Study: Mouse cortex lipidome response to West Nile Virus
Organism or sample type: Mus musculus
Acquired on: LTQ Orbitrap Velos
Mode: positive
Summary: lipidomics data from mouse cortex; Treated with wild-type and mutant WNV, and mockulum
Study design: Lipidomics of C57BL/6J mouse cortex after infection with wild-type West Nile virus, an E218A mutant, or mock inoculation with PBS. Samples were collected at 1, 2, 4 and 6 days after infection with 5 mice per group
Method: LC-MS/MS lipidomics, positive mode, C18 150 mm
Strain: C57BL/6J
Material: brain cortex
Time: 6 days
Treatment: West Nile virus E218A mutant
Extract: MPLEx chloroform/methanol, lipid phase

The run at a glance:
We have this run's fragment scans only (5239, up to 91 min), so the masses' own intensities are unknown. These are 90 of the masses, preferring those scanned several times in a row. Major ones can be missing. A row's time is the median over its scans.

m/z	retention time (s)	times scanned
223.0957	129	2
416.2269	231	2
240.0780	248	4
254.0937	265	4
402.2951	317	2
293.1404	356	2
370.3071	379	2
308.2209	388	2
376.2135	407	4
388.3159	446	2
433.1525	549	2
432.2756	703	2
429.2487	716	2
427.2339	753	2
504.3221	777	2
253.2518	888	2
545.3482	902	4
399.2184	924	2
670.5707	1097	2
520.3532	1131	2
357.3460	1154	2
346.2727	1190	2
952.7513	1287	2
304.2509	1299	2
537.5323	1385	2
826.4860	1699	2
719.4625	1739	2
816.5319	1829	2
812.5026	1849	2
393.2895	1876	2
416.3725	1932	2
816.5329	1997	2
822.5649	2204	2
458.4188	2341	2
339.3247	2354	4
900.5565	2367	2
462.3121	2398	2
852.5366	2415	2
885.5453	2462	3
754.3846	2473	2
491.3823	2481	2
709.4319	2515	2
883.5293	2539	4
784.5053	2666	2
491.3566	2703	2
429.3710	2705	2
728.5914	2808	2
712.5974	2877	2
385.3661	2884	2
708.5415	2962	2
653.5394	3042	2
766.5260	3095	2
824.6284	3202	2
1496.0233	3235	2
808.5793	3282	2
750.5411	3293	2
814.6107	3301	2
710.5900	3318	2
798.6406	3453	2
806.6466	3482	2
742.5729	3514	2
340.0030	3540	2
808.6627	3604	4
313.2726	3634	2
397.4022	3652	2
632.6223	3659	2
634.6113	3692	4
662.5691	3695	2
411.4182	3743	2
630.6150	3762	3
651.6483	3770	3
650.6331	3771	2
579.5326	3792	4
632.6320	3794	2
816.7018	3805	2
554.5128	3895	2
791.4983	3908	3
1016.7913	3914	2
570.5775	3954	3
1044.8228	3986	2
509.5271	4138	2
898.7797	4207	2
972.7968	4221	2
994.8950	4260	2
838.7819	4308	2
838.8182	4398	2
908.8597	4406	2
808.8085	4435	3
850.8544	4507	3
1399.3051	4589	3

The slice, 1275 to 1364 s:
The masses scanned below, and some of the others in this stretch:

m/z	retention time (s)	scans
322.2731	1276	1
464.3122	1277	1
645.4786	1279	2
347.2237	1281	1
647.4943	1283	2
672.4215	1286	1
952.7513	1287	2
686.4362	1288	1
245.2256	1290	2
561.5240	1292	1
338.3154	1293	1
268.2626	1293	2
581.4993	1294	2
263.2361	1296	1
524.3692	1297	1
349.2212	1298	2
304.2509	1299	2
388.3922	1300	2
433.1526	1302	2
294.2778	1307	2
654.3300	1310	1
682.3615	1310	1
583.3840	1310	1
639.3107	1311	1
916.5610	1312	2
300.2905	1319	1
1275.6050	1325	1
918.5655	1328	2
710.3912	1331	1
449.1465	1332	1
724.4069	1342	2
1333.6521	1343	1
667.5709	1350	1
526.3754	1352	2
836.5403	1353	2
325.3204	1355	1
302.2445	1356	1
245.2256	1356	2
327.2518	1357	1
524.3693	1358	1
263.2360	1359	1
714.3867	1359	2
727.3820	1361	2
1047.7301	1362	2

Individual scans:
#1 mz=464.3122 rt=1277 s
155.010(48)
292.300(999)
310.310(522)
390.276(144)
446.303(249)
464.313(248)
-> The ion is C23H47NO6P+. Estimated probability 1.00.
Annotated peaks:
155.010: C3H8O5P+
292.300: C20H38N+
310.310: C20H40NO+
390.276: C20H41NO4P+ (loss of C3H6O2)
446.303: C23H45NO5P+ (loss of H2O)
464.313: C23H47NO6P+ precursor

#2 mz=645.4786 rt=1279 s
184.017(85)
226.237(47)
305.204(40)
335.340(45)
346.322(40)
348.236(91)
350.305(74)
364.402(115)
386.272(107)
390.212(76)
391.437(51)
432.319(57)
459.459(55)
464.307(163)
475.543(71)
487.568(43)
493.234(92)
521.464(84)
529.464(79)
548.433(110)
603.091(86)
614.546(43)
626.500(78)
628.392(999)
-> Ion formula probably C36H66N2NaO6+. A better scan would help confirm this.

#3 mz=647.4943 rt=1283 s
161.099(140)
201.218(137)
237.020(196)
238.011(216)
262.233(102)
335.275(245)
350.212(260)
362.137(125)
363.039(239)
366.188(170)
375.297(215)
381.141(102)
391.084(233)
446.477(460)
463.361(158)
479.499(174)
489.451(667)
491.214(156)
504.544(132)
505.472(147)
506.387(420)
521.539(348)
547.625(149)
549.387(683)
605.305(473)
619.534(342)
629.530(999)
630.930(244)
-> Ion formula probably C36H68N2NaO6+. A better scan would help confirm this.

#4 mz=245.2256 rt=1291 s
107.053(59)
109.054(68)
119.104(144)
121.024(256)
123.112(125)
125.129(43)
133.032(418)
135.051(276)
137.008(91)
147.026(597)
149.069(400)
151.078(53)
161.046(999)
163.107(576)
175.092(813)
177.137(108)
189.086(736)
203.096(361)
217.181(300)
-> The ion is C18H29+. A better scan would help confirm this. Some main peaks are unassigned, so the spectrum may be mixed.

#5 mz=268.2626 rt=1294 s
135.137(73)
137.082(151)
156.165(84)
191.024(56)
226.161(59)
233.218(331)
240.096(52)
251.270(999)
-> The ion is C17H34NO+. A better scan would help confirm this. Some main peaks are unassigned, so the spectrum may be mixed.

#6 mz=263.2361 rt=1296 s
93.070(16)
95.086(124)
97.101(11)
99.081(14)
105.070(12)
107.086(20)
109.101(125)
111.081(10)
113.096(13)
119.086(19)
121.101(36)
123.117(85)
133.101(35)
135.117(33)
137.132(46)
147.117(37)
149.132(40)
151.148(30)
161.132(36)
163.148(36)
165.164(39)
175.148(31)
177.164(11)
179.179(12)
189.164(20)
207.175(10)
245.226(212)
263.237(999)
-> The ion is C18H31O+. Estimated probability 1.00. Likely class: Fatty Acyls.
Annotated peaks:
93.070: C7H9+
95.086: C7H11+
97.101: C7H13+
99.081: C6H11O+
105.070: C8H9+
107.086: C8H11+
109.101: C8H13+
111.081: C7H11O+
113.096: C7H13O+
119.086: C9H11+
121.101: C9H13+
123.117: C9H15+
133.101: C10H13+
135.117: C10H15+
137.132: C10H17+
147.117: C11H15+
149.132: C11H17+
151.148: C11H19+
161.132: C12H17+
163.148: C12H19+
165.164: C12H21+ (loss of C6H10O)
175.148: C13H19+ (loss of C5H12O)
177.164: C13H21+ (loss of C5H10O)
179.179: C13H23+ (loss of C5H8O)
189.164: C14H21+ (loss of C4H10O)
207.175: C14H23O+ (loss of C4H8)
245.226: C18H29+ (loss of H2O)
263.237: C18H31O+ precursor

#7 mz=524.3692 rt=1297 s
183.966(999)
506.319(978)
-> Ion formula probably C26H55NO7P+. Some main peaks are unassigned, so the spectrum may be mixed.

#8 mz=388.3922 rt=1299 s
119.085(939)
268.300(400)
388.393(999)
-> The ion is C27H50N+. Estimated probability 1.00. Likely class: Benzene and substituted derivatives.
Annotated peaks:
119.085: C9H11+
268.300: C18H38N+
388.393: C27H50N+ precursor

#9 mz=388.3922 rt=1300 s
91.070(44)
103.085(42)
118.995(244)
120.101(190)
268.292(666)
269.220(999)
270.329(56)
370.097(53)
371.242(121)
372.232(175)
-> Ion formula probably C27H50N+. Some main peaks are unassigned, so the spectrum may be mixed.

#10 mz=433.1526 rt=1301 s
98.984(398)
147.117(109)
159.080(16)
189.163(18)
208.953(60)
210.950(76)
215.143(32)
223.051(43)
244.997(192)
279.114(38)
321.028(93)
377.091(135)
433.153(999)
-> Mass differences fit C4H8 to 377.091. Low-mass fragments fit 147.117 C11H15+.

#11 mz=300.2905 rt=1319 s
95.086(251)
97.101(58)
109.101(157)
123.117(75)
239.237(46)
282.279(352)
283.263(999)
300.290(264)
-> Likely formula C18H37NO2 ([M+H]+, ion C18H38NO2+). Estimated probability 0.74.
Annotated peaks:
95.086: C7H11+
97.101: C7H13+
109.101: C8H13+
123.117: C9H15+
239.237: C16H31O+ (loss of C2H7NO)
282.279: C18H36NO+ (loss of H2O)
283.263: C18H35O2+ (loss of NH3)
300.290: C18H38NO2+ precursor
Structure candidates for C18H37NO2 [M+H]+, most likely first:
Palmitoylethanolamide, CCCCCCCCCCCCCCCC(=O)NCCO (0.19)
something else (0.81)

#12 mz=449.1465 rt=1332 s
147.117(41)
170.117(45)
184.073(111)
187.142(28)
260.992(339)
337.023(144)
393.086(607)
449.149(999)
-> Mass differences fit C4H8 to 393.086. Low-mass fragments fit 147.117 C11H15+.

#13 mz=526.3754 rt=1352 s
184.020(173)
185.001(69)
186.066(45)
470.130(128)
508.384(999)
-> Ion formula probably C26H55NO7P+. What was isolated is the M+2 isotope of that ion.

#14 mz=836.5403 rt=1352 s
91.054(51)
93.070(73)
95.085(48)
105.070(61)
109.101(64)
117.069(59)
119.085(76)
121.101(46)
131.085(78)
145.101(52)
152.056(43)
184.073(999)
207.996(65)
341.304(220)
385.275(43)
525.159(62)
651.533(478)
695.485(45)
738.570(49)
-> Level 3: PS 40:6 | C46H78NO10P | [M+H]+.
Annotated peaks:
91.054: C7H7+
93.070: C7H9+
95.085: C7H11+
105.070: C8H9+
109.101: C8H13+
117.069: C9H9+
119.085: C9H11+
121.101: C9H13+
131.085: C10H11+
145.101: C11H13+
152.056: C4H10NO5+
341.304: C21H41O3+
385.275: C25H37O3+

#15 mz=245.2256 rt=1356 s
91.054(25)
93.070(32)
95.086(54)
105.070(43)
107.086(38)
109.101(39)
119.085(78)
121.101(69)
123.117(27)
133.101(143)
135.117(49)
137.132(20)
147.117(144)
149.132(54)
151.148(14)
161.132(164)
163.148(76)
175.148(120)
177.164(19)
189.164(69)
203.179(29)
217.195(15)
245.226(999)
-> The ion is C18H29+. Possibly formed in the source. Estimated probability 1.00.
Annotated peaks:
91.054: C7H7+
93.070: C7H9+
95.086: C7H11+
105.070: C8H9+
107.086: C8H11+
109.101: C8H13+
119.085: C9H11+
121.101: C9H13+
123.117: C9H15+
133.101: C10H13+
135.117: C10H15+
137.132: C10H17+
147.117: C11H15+ (loss of C7H14)
149.132: C11H17+ (loss of C7H12)
151.148: C11H19+ (loss of C7H10)
161.132: C12H17+ (loss of C6H12)
163.148: C12H19+ (loss of C6H10)
175.148: C13H19+ (loss of C5H10)
177.164: C13H21+ (loss of C5H8)
189.164: C14H21+ (loss of C4H8)
203.179: C15H23+ (loss of C3H6)
217.195: C16H25+ (loss of C2H4)
245.226: C18H29+ precursor

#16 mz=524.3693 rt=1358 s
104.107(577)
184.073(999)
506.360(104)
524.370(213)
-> [M+H]+ of LPC 18:0, C26H54NO7P (rule-based lipid annotation).
Annotated peaks:
104.107: C5H14NO+
184.073: C5H15NO4P+
506.360: C26H53NO6P+ (loss of H2O)
524.370: C26H55NO7P+ precursor

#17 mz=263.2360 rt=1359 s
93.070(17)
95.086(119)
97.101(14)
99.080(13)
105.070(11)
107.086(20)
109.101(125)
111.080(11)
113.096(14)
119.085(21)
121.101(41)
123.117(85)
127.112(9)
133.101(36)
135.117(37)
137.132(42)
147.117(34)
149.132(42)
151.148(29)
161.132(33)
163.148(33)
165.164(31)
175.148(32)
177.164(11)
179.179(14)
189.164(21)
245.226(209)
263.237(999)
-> The ion is C18H31O+. Estimated probability 1.00.
Annotated peaks:
93.070: C7H9+
95.086: C7H11+
97.101: C7H13+
99.080: C6H11O+
105.070: C8H9+
107.086: C8H11+
109.101: C8H13+
111.080: C7H11O+
113.096: C7H13O+
119.085: C9H11+
121.101: C9H13+
123.117: C9H15+
127.112: C8H15O+
133.101: C10H13+
135.117: C10H15+
137.132: C10H17+
147.117: C11H15+
149.132: C11H17+
151.148: C11H19+
161.132: C12H17+
163.148: C12H19+
165.164: C12H21+ (loss of C6H10O)
175.148: C13H19+ (loss of C5H12O)
177.164: C13H21+ (loss of C5H10O)
179.179: C13H23+ (loss of C5H8O)
189.164: C14H21+ (loss of C4H10O)
245.226: C18H29+ (loss of H2O)
263.237: C18H31O+ precursor

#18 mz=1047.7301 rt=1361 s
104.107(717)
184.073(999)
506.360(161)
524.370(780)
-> Appears at about the same time as scan 16, and the two masses fit one molecule, C26H54NO7P, as [M+H]+ there and [2M+H]+ here. That would make the ion C52H109N2O14P2+.
Annotated peaks:
104.107: C5H14NO+
184.073: C5H15NO4P+
506.360: C26H53NO6P+

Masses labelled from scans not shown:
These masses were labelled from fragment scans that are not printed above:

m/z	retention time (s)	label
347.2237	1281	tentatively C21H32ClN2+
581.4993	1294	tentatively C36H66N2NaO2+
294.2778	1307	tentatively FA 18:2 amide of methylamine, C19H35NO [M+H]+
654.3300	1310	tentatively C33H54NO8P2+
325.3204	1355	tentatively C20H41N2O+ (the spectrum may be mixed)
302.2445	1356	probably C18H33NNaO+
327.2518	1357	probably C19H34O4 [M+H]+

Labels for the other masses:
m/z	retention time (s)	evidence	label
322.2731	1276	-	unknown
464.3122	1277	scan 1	C23H47NO6P+
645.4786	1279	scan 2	tentatively C36H66N2NaO6+
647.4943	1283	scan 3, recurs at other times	tentatively C36H68N2NaO6+ (perhaps background, or a peak's tail)
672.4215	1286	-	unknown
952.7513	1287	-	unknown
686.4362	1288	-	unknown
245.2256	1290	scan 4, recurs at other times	probably C18H29+ (the spectrum may be mixed) (perhaps background, or a peak's tail)
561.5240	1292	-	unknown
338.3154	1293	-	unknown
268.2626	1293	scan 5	probably C17H34NO+ (the spectrum may be mixed)
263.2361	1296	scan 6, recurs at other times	C18H31O+ (perhaps background, or a peak's tail)
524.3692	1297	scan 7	tentatively C26H55NO7P+ (the spectrum may be mixed)
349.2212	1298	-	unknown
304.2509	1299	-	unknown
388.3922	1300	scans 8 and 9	C27H50N+
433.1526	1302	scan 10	unknown
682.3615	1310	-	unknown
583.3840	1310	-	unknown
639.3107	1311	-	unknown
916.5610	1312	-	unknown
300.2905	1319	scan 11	probably C18H37NO2 [M+H]+
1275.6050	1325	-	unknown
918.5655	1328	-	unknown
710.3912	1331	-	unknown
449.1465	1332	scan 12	unknown
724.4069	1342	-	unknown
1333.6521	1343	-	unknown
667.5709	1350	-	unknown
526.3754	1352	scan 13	perhaps an isotope peak of C26H55NO7P+
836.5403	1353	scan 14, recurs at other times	PS 40:6, C46H78NO10P [M+H]+ (perhaps background, or a peak's tail)
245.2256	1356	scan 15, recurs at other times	C18H29+ (perhaps background, or a peak's tail)
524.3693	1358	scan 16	LPC 18:0, C26H54NO7P [M+H]+
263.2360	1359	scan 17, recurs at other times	C18H31O+ (perhaps background, or a peak's tail)
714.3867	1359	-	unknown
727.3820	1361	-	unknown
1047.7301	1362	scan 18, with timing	probably [2M+H]+ of the molecule that gives 524.3693 (LPC 18:0)

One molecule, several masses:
- At 1358 s, 2 masses probably come from one molecule, LPC 18:0 (C26H54NO7P): 524.3693 [M+H]+ and 1047.7301 [2M+H]+.